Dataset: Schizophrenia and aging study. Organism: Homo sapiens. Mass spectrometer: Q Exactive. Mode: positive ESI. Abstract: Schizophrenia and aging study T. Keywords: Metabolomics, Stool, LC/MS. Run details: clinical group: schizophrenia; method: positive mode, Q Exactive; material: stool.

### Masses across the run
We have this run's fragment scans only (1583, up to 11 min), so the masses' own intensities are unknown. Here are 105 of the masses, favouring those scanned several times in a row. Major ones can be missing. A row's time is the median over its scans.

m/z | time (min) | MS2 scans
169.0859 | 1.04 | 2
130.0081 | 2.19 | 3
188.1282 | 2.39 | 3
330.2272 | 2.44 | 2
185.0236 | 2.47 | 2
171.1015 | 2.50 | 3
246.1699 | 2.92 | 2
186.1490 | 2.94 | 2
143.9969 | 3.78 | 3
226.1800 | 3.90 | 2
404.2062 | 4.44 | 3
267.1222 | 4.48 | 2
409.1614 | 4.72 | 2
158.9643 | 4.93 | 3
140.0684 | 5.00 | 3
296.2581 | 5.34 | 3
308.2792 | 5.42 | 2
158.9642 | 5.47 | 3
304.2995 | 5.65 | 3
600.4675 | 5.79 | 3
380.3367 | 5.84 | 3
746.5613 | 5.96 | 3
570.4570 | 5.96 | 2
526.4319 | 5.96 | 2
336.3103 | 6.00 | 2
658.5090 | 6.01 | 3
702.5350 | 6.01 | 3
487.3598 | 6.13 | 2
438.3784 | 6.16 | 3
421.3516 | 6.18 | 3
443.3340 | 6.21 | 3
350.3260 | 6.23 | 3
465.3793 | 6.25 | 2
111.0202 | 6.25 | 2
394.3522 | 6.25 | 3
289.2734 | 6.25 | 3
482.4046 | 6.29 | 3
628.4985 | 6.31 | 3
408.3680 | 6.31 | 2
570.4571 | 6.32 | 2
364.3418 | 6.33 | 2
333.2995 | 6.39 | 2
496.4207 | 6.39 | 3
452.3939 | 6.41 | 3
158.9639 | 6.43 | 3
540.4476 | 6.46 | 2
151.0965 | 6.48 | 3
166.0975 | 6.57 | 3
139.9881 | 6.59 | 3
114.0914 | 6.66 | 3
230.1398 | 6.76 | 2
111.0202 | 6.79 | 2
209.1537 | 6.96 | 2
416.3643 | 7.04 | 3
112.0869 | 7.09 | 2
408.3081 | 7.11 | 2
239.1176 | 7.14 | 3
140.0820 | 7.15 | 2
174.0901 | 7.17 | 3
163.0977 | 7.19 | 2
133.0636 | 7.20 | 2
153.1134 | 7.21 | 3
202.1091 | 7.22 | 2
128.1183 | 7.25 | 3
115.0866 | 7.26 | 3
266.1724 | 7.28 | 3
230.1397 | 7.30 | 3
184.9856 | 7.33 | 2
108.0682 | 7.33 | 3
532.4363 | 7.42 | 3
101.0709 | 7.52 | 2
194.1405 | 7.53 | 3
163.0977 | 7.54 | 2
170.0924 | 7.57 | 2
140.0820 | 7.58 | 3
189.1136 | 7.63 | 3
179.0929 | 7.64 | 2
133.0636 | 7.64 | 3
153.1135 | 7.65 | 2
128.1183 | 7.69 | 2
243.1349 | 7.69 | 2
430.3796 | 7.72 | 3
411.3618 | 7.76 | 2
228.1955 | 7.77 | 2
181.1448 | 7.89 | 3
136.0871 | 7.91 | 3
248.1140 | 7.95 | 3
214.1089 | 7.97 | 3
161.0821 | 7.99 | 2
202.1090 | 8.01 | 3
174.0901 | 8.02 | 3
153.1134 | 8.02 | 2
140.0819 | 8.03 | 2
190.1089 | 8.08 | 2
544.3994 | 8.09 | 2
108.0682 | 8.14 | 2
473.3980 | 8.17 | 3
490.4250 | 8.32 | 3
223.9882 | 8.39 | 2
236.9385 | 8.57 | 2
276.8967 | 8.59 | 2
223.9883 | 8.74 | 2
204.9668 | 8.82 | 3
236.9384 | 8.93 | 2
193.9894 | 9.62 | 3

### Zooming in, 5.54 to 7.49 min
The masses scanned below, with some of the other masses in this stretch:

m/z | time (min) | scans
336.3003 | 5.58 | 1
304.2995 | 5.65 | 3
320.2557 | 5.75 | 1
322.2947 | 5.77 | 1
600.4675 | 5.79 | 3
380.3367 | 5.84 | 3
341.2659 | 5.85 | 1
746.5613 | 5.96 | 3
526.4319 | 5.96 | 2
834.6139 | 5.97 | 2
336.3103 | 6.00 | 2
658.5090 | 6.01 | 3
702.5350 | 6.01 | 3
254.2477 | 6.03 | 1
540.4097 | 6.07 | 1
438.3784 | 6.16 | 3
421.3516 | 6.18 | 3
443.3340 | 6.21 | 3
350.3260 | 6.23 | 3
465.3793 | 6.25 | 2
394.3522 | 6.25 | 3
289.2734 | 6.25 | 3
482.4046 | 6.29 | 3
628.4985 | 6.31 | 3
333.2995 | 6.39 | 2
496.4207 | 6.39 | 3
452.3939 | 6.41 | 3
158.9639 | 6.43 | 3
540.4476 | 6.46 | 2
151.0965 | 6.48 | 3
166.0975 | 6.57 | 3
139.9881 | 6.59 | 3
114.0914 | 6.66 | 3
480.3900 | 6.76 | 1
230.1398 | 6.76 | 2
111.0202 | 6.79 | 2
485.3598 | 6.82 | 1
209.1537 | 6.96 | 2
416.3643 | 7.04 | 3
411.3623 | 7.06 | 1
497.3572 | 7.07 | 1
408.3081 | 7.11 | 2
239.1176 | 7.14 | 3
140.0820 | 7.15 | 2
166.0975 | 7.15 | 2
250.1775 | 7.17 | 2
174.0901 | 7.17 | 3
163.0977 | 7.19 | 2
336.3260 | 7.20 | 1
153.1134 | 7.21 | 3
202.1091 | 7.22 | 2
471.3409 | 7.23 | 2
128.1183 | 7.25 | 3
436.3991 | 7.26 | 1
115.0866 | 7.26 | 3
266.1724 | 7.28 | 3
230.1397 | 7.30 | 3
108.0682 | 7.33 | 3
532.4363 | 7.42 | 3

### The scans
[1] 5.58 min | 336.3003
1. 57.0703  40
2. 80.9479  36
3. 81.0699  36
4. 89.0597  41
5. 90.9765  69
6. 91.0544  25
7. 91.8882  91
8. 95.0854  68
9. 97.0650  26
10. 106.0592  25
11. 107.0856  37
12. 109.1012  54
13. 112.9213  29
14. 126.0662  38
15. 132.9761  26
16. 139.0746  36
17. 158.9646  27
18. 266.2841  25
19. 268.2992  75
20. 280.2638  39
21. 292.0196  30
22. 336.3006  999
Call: By mass alone: 126.0662 C5H8N3O+, 109.1012 C8H13+, 107.0856 C8H11+, 97.0650 C6H9O+, 95.0854 C7H11+, 91.0544 C7H7+, 89.0597 C4H9O2+, 81.0699 C6H9+, 57.0703 C4H9+.

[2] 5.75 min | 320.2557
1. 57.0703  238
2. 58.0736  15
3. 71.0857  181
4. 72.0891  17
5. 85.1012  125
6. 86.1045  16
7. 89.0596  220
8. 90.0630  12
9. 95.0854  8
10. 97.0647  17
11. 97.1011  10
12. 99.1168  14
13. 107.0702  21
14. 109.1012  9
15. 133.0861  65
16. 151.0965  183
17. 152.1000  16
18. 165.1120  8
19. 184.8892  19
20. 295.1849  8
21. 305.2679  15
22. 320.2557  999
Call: Best ion formula, uncertain: C18H35NNaO2+. Confidence 0.51.
Peak formulas, by exact mass:
  57.0703 = C4H9+
  71.0857 = C5H11+
  85.1012 = C6H13+
  97.0647 = C6H9O+
  97.1011 = C7H13+
  99.1168 = C7H15+
  320.2557 = precursor

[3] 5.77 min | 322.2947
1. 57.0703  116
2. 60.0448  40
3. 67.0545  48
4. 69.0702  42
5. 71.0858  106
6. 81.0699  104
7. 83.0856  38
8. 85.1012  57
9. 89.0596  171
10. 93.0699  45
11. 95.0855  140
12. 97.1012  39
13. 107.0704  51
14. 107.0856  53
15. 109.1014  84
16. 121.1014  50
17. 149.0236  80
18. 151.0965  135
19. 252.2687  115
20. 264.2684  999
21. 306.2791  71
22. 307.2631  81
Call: The ion is C17H40NO4+. This scan alone may not settle the call.

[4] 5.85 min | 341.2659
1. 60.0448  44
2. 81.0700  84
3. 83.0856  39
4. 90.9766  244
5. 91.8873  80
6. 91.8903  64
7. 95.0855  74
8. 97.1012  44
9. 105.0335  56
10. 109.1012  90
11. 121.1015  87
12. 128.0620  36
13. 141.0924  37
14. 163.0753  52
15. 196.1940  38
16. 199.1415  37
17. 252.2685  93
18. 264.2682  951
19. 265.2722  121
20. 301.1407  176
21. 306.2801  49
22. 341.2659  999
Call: The ion is C18H38NaO4+. Another ion of the same compound would help confirm this.

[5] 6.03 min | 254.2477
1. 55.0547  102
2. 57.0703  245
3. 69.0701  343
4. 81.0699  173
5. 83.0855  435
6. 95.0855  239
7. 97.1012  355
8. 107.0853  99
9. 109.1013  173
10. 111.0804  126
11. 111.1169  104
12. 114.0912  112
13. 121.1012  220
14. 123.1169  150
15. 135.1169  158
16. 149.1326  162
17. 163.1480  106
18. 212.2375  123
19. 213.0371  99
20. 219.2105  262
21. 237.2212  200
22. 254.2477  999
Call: Ion C16H32NO+, likely [M+H]+ of C16H31NO; structure open. Confidence 0.73. Class: Fatty Acyls.
Peak formulas, by exact mass:
  55.0547 = C4H7+
  57.0703 = C4H9+
  69.0701 = C5H9+
  81.0699 = C6H9+
  83.0855 = C6H11+
  95.0855 = C7H11+
  97.1012 = C7H13+
  107.0853 = C8H11+
  109.1013 = C8H13+
  111.0804 = C7H11O+
  111.1169 = C8H15+
  114.0912 = C6H12NO+
  121.1012 = C9H13+
  123.1169 = C9H15+
  135.1169 = C10H15+
  212.2375 = C14H30N+ (C2H2O lost)
  219.2105 = C16H27+ (H2O + NH3 lost)
  237.2212 = C16H29O+ (NH3 lost)
  254.2477 = precursor

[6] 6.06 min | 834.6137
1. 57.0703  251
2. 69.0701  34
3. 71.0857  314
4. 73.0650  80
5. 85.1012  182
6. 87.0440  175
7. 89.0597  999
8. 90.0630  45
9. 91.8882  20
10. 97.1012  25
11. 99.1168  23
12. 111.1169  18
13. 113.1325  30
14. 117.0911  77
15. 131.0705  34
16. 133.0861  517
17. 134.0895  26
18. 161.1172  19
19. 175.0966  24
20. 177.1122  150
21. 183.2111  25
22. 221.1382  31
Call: Ion C41H88NO15+, likely [M+NH4]+ of C41H84O15; structure open. Confidence 0.83. Class: Organooxygen compounds.
Chance of each structure for C41H84O15 [M+NH4]+:
  0.28 CCCCCCCCCCCCCOCCOCCOCCOCCOCCOCCOCCOCCOCCOCCOCCOCCOCCOCCO
  0.06 CC(C)CCCCCCCCCCOCCOCCOCCOCCOCCOCCOCCOCCOCCOCCOCCOCCOCCOCCO
  0.66 none of these
Peak formulas, by exact mass:
  57.0703 = C4H9+
  71.0857 = C5H11+
  73.0650 = C4H9O+
  85.1012 = C6H13+
  87.0440 = C4H7O2+
  89.0597 = C4H9O2+
  117.0911 = C6H13O2+
  133.0861 = C6H13O3+
  177.1122 = C8H17O4+

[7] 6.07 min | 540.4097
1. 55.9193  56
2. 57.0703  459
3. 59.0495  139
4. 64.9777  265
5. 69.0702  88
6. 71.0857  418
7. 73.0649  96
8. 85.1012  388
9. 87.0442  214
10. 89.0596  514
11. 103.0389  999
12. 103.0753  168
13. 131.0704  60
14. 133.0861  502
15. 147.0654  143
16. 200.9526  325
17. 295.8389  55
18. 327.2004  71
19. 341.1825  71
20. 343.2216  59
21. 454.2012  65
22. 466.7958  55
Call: Tentatively CCCCCCCCCCCCCOCCOCCOCCOCCOCCOCCOCC(=O)O or a related isomer (C27H54O9, [M+NH4]+). Confidence 0.64. Class: Carboxylic acids and derivatives.
Peak formulas, by exact mass:
  57.0703 = C4H9+
  59.0495 = C3H7O+
  69.0702 = C5H9+
  71.0857 = C5H11+
  73.0649 = C4H9O+
  85.1012 = C6H13+
  87.0442 = C4H7O2+
  89.0596 = C4H9O2+
  103.0389 = C4H7O3+
  103.0753 = C5H11O2+
  131.0704 = C6H11O3+
  133.0861 = C6H13O3+
  147.0654 = C6H11O4+

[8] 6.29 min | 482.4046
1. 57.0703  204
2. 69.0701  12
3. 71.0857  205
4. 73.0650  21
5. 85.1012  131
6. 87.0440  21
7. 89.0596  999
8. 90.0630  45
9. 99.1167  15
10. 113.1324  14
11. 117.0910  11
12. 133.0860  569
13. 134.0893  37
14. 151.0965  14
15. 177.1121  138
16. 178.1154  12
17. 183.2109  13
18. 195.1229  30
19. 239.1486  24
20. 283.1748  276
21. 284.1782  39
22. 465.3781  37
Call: Ion C25H56NO7+, likely [M+NH4]+ of C25H52O7; structure open. Confidence 0.89. Class: Organooxygen compounds.
Chance of each structure for C25H52O7 [M+NH4]+:
  0.28 CCCCCCCCCCCCCOCCOCCOCCOCCOCCOCCO
  0.06 CCCCCCCCCCCC(C)OCCOCCOCCOCCOCCOCCO (in silico)
  0.66 none of these
Peak formulas, by exact mass:
  57.0703 = C4H9+
  71.0857 = C5H11+
  85.1012 = C6H13+
  283.1748 = C12H27O7+

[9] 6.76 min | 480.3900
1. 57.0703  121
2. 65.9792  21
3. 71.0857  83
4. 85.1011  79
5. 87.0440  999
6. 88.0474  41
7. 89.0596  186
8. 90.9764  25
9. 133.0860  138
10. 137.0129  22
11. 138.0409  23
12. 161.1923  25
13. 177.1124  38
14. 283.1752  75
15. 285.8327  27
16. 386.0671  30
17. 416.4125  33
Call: Tentatively CCCCCCCCCCCCCOCCOCCOCCOCCOCCOC(C)=O or a related isomer (C25H50O7, [M+NH4]+). Confidence 0.67.
Peak formulas, by exact mass:
  57.0703 = C4H9+
  71.0857 = C5H11+
  85.1011 = C6H13+
  87.0440 = C4H7O2+
  283.1752 = C12H27O7+

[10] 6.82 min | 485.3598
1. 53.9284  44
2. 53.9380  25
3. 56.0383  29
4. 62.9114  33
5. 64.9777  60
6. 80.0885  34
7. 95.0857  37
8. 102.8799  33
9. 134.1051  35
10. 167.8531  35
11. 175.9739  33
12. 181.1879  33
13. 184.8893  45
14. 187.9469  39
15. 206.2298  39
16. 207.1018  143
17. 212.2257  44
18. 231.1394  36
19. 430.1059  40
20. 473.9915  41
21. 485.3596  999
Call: The ion is C29H50NaO4+. Another ion of the same compound would help confirm this.

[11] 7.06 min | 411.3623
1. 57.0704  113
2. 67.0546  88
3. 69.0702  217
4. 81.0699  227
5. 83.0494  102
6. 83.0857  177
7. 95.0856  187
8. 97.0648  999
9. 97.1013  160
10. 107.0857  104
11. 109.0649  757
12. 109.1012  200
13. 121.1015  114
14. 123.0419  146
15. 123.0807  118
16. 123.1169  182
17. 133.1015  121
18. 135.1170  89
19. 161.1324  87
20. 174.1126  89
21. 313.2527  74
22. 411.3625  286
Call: Candidate ion formulas, none certain: C29H47O+, score 0.71. Under C29H47O+: fragment formulas: 313.2527 C22H33O+, 161.1324 C12H17+, 135.1170 C10H15+, 133.1015 C10H13+, 123.1169 C9H15+, 123.0807 C8H11O+, 121.1015 C9H13+, 109.1012 C8H13+, 109.0649 C7H9O+, 107.0857 C8H11+, 97.1013 C7H13+, 97.0648 C6H9O+, 95.0856 C7H11+, 83.0857 C6H11+, 83.0494 C5H7O+, 81.0699 C6H9+, 69.0702 C5H9+, 67.0546 C5H7+, 57.0704 C4H9+. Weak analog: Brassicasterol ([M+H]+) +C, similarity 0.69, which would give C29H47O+.

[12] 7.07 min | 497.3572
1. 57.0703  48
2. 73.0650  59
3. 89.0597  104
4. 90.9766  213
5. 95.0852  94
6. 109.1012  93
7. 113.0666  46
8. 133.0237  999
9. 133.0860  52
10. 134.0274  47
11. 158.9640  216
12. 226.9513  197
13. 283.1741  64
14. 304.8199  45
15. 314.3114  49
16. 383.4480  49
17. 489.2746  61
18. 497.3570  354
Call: By mass alone: 133.0860 C6H13O3+, 109.1012 C8H13+, 95.0852 C7H11+, 89.0597 C4H9O2+, 73.0650 C4H9O+.

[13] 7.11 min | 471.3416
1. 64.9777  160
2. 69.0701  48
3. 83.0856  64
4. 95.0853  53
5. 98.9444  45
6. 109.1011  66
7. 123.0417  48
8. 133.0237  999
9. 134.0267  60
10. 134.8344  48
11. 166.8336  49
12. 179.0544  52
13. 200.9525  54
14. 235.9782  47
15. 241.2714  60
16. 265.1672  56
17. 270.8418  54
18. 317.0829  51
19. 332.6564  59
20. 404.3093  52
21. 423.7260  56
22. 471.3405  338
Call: By mass alone: 109.1011 C8H13+, 95.0853 C7H11+, 83.0856 C6H11+.

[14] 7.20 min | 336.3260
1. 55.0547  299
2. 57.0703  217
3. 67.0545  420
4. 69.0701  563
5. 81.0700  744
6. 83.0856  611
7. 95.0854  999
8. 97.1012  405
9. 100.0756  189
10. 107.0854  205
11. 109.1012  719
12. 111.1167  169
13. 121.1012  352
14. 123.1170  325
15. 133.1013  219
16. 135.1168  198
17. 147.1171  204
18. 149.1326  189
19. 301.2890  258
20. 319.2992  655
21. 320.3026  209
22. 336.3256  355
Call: Tentatively the lipid FA 22:2 amide (C22H41NO, [M+H]+). Confidence 0.91.
Peak formulas, by exact mass:
  55.0547 = C4H7+
  57.0703 = C4H9+
  67.0545 = C5H7+
  69.0701 = C5H9+
  81.0700 = C6H9+
  83.0856 = C6H11+
  95.0854 = C7H11+
  97.1012 = C7H13+
  100.0756 = C5H10NO+
  107.0854 = C8H11+
  109.1012 = C8H13+
  111.1167 = C8H15+
  121.1012 = C9H13+
  123.1170 = C9H15+
  133.1013 = C10H13+
  135.1168 = C10H15+
  147.1171 = C11H15+
  149.1326 = C11H17+
  301.2890 = C22H37+ (H2O + NH3 lost)
  319.2992 = C22H39O+ (NH3 lost)
  336.3256 = precursor

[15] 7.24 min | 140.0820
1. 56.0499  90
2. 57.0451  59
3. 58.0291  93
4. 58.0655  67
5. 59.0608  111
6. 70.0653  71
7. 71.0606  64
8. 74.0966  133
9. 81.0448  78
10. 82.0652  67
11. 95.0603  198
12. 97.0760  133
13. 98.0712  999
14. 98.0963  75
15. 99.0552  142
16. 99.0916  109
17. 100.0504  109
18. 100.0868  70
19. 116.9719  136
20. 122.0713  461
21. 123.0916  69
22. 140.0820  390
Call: Ion C6H10N3O+, likely [M+H]+ of C6H9N3O; structure open. Confidence 0.85.
Peak formulas, by exact mass:
  56.0499 = C3H6N+ (C3H4N2O lost)
  57.0451 = C2H5N2+ (C4H5NO lost)
  58.0291 = C2H4NO+ (C4H6N2 lost)
  58.0655 = C3H8N+ (C3H2N2O lost)
  59.0608 = C2H7N2+ (C4H3NO lost)
  70.0653 = C4H8N+ (C2H2N2O lost)
  71.0606 = C3H7N2+ (C3H3NO lost)
  81.0448 = C4H5N2+ (C2H5NO lost)
  82.0652 = C5H8N+ (CH2N2O lost)
  95.0603 = C5H7N2+ (CH3NO lost)
  97.0760 = C5H9N2+ (HNCO lost)
  98.0712 = C4H8N3+ (C2H2O lost)
  99.0552 = C4H7N2O+ (C2H3N lost)
  100.0504 = C3H6N3O+ (C3H4 lost)
  122.0713 = C6H8N3+ (H2O lost)
  140.0820 = precursor

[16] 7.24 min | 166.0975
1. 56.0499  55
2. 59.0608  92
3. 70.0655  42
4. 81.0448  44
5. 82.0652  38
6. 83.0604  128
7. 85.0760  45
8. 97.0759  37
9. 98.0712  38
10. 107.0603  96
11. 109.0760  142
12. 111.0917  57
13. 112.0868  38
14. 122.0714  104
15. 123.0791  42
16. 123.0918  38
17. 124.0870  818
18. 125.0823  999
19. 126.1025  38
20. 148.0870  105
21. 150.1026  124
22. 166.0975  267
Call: Ion C8H12N3O+, likely [M+H]+ of C8H11N3O; structure open. This scan alone may not settle the call. Confidence 0.84.
Chance of each structure for C8H11N3O [M+H]+:
  0.08 N-(2,5-dimethylpyrimidin-4-yl)acetamide, CC(=O)Nc1nc(C)ncc1C (in silico)
  0.04 CC(=O)Nc1cnc(C)nc1C (in silico)
  0.03 CC(=O)Nc1nc(C)cnc1C (in silico)
  0.85 none of these
Peak formulas, by exact mass:
  56.0499 = C3H6N+
  59.0608 = C2H7N2+
  70.0655 = C4H8N+ (C4H4N2O lost)
  81.0448 = C4H5N2+ (C4H7NO lost)
  83.0604 = C4H7N2+ (C4H5NO lost)
  85.0760 = C4H9N2+ (C4H3NO lost)
  107.0603 = C6H7N2+ (C2H5NO lost)
  109.0760 = C6H9N2+ (C2H3NO lost)
  111.0917 = C6H11N2+ (C2HNO lost)
  122.0714 = C6H8N3+ (C2H4O lost)
  124.0870 = C6H10N3+ (C2H2O lost)
  148.0870 = C8H10N3+ (H2O lost)
  166.0975 = precursor

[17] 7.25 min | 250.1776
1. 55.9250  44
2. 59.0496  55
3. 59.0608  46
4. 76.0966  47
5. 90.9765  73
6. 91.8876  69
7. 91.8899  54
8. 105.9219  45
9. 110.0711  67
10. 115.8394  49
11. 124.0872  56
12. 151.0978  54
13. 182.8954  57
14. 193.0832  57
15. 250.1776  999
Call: The ion is C13H25NNaO2+. Another ion of the same compound would help confirm this.

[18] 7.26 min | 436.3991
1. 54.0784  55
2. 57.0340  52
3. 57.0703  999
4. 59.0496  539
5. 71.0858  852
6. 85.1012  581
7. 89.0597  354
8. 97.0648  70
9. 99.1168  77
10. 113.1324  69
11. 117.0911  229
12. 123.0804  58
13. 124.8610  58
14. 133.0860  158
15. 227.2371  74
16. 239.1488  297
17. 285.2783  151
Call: Tentatively CCCCCCCCCCCCOCC(C)OCC(C)OCC(C)OCC(C)O or a related isomer (C24H50O5, [M+NH4]+). Confidence 0.56. Class: Organooxygen compounds.
Peak formulas, by exact mass:
  57.0340 = C3H5O+
  57.0703 = C4H9+
  59.0496 = C3H7O+
  71.0858 = C5H11+
  85.1012 = C6H13+
  97.0648 = C6H9O+
  99.1168 = C7H15+
  113.1324 = C8H17+
  117.0911 = C6H13O2+
  123.0804 = C8H11O+
  227.2371 = C15H31O+

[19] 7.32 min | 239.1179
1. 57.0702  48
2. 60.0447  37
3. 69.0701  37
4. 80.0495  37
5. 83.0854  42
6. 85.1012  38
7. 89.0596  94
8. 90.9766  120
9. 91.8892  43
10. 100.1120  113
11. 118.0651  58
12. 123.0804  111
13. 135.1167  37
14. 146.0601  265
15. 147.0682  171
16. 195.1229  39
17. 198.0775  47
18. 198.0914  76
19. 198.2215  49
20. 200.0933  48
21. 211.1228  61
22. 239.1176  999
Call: Ion C15H15N2O+, likely [M+H]+ of C15H14N2O; structure open. This scan alone may not settle the call. Confidence 0.71.
Peak formulas, by exact mass:
  57.0702 = C4H9+
  60.0447 = C2H6NO+
  69.0701 = C5H9+
  80.0495 = C5H6N+
  118.0651 = C8H8N+
  123.0804 = C8H11O+
  146.0601 = C9H8NO+ (C6H7N lost)
  147.0682 = C9H9NO+•
  198.0914 = C13H12NO+ (C2H3N lost)
  211.1228 = C14H15N2+ (CO lost)
  239.1176 = precursor

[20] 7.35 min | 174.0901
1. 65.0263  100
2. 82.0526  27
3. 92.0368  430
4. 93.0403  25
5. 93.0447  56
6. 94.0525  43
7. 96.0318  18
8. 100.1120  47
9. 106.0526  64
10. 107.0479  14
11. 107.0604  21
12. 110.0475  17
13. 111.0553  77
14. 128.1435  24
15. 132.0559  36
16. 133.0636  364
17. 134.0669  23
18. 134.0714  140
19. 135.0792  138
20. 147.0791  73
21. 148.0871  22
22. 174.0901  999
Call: Losses from the precursor: HCN to 147.0791. By mass alone: 134.0714 C7H8N3+, 132.0559 C7H6N3+, 100.1120 C6H14N+.

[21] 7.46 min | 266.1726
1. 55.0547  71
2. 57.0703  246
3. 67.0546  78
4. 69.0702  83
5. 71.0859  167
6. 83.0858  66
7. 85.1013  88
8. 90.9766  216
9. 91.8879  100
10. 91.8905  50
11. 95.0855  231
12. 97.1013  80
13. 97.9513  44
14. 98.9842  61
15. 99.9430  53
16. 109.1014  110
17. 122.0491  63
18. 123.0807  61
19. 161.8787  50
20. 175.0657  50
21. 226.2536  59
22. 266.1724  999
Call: Ion C13H25NNaO3+, likely [M+Na]+ of C13H25NO3; structure open. Another ion of the same compound would help confirm this. Confidence 0.83.
Peak formulas, by exact mass:
  55.0547 = C4H7+
  57.0703 = C4H9+
  67.0546 = C5H7+
  69.0702 = C5H9+
  71.0859 = C5H11+
  83.0858 = C6H11+
  85.1013 = C6H13+
  95.0855 = C7H11+
  97.1013 = C7H13+
  109.1014 = C8H13+
  123.0807 = C8H11O+
  266.1724 = precursor

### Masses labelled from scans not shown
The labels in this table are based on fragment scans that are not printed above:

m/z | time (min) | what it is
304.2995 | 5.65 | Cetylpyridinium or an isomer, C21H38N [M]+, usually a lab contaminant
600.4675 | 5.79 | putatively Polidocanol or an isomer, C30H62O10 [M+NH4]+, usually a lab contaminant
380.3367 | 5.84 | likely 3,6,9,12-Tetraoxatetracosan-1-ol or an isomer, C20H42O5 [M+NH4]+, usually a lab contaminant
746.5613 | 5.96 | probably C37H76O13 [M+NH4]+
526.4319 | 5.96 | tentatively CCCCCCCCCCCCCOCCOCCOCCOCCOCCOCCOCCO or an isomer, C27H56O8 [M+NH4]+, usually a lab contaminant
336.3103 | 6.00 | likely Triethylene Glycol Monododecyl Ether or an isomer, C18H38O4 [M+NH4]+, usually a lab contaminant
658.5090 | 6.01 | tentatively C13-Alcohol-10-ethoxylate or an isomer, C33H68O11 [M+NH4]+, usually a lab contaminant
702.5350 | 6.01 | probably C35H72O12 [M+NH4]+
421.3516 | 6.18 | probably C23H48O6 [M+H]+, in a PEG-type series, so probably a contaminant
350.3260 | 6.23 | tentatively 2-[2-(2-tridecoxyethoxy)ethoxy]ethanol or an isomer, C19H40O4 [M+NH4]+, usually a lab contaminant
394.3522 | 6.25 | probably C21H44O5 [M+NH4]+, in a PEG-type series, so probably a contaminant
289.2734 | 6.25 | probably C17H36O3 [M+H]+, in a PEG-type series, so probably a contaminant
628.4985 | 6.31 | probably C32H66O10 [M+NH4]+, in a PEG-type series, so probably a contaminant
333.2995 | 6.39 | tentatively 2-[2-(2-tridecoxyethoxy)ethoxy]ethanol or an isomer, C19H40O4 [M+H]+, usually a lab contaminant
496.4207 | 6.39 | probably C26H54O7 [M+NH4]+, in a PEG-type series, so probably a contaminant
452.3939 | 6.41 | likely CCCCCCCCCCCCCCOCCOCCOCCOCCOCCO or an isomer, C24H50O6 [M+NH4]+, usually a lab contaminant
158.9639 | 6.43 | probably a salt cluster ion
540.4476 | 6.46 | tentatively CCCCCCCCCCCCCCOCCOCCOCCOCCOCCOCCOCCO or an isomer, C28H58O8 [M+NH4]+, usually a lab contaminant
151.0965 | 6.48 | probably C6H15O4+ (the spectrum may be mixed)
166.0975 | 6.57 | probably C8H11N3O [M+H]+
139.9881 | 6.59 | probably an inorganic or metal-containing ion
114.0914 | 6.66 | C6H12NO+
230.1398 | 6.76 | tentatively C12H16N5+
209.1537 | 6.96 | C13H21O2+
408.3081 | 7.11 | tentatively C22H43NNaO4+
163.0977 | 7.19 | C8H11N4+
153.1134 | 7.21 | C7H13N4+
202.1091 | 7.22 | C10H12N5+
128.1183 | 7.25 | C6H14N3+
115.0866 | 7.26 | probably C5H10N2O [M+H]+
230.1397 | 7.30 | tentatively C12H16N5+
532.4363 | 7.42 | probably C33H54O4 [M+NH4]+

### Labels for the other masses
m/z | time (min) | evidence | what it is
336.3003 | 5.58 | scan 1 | no label
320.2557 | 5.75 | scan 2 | tentatively C18H35NNaO2+
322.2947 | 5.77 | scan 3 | probably C17H40NO4+
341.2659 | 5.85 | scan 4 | probably C18H38NaO4+
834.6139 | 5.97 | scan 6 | probably C41H84O15 [M+NH4]+
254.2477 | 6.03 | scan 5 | probably C16H31NO [M+H]+
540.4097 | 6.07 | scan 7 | tentatively CCCCCCCCCCCCCOCCOCCOCCOCCOCCOCCOCC(=O)O or an isomer, C27H54O9 [M+NH4]+, usually a lab contaminant
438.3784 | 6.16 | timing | probably [M+NH4]+ of the molecule that gives 421.3516 (C23H48O6), in a PEG-type series, so probably a contaminant
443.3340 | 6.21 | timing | probably [M+Na]+ of the molecule that gives 421.3516 (C23H48O6), in a PEG-type series, so probably a contaminant
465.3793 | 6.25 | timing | probably [M+H]+ of the molecule that gives 482.4046 (C25H52O7), in a PEG-type series, so probably a contaminant
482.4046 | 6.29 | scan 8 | probably C25H52O7 [M+NH4]+, in a PEG-type series, so probably a contaminant
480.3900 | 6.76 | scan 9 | tentatively CCCCCCCCCCCCCOCCOCCOCCOCCOCCOC(C)=O or an isomer, C25H50O7 [M+NH4]+, usually a lab contaminant
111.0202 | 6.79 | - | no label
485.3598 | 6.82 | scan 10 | probably C29H50NaO4+
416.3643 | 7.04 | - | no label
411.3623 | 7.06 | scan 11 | no label
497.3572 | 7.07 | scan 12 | no label
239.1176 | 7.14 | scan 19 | probably C15H14N2O [M+H]+
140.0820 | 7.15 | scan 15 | probably C6H9N3O [M+H]+
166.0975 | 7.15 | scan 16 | probably C8H11N3O [M+H]+
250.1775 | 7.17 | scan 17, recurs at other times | probably C13H25NNaO2+ (perhaps background, or a peak's tail)
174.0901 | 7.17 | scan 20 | no label
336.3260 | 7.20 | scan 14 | tentatively FA 22:2 amide, C22H41NO [M+H]+, usually a lab contaminant
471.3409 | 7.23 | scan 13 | no label
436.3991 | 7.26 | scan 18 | tentatively CCCCCCCCCCCCOCC(C)OCC(C)OCC(C)OCC(C)O or an isomer, C24H50O5 [M+NH4]+, usually a lab contaminant
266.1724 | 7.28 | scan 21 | probably C13H25NO3 [M+Na]+
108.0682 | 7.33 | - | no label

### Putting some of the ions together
- At 6.18 min, 3 masses probably come from one molecule, C23H48O6, in a PEG-type series, so probably a contaminant: 421.3516 [M+H]+, 443.3340 [M+Na]+ and 438.3784 [M+NH4]+.
- At 6.29 min, 2 masses probably come from one molecule, C25H52O7, in a PEG-type series, so probably a contaminant: 482.4046 [M+NH4]+ and 465.3793 [M+H]+.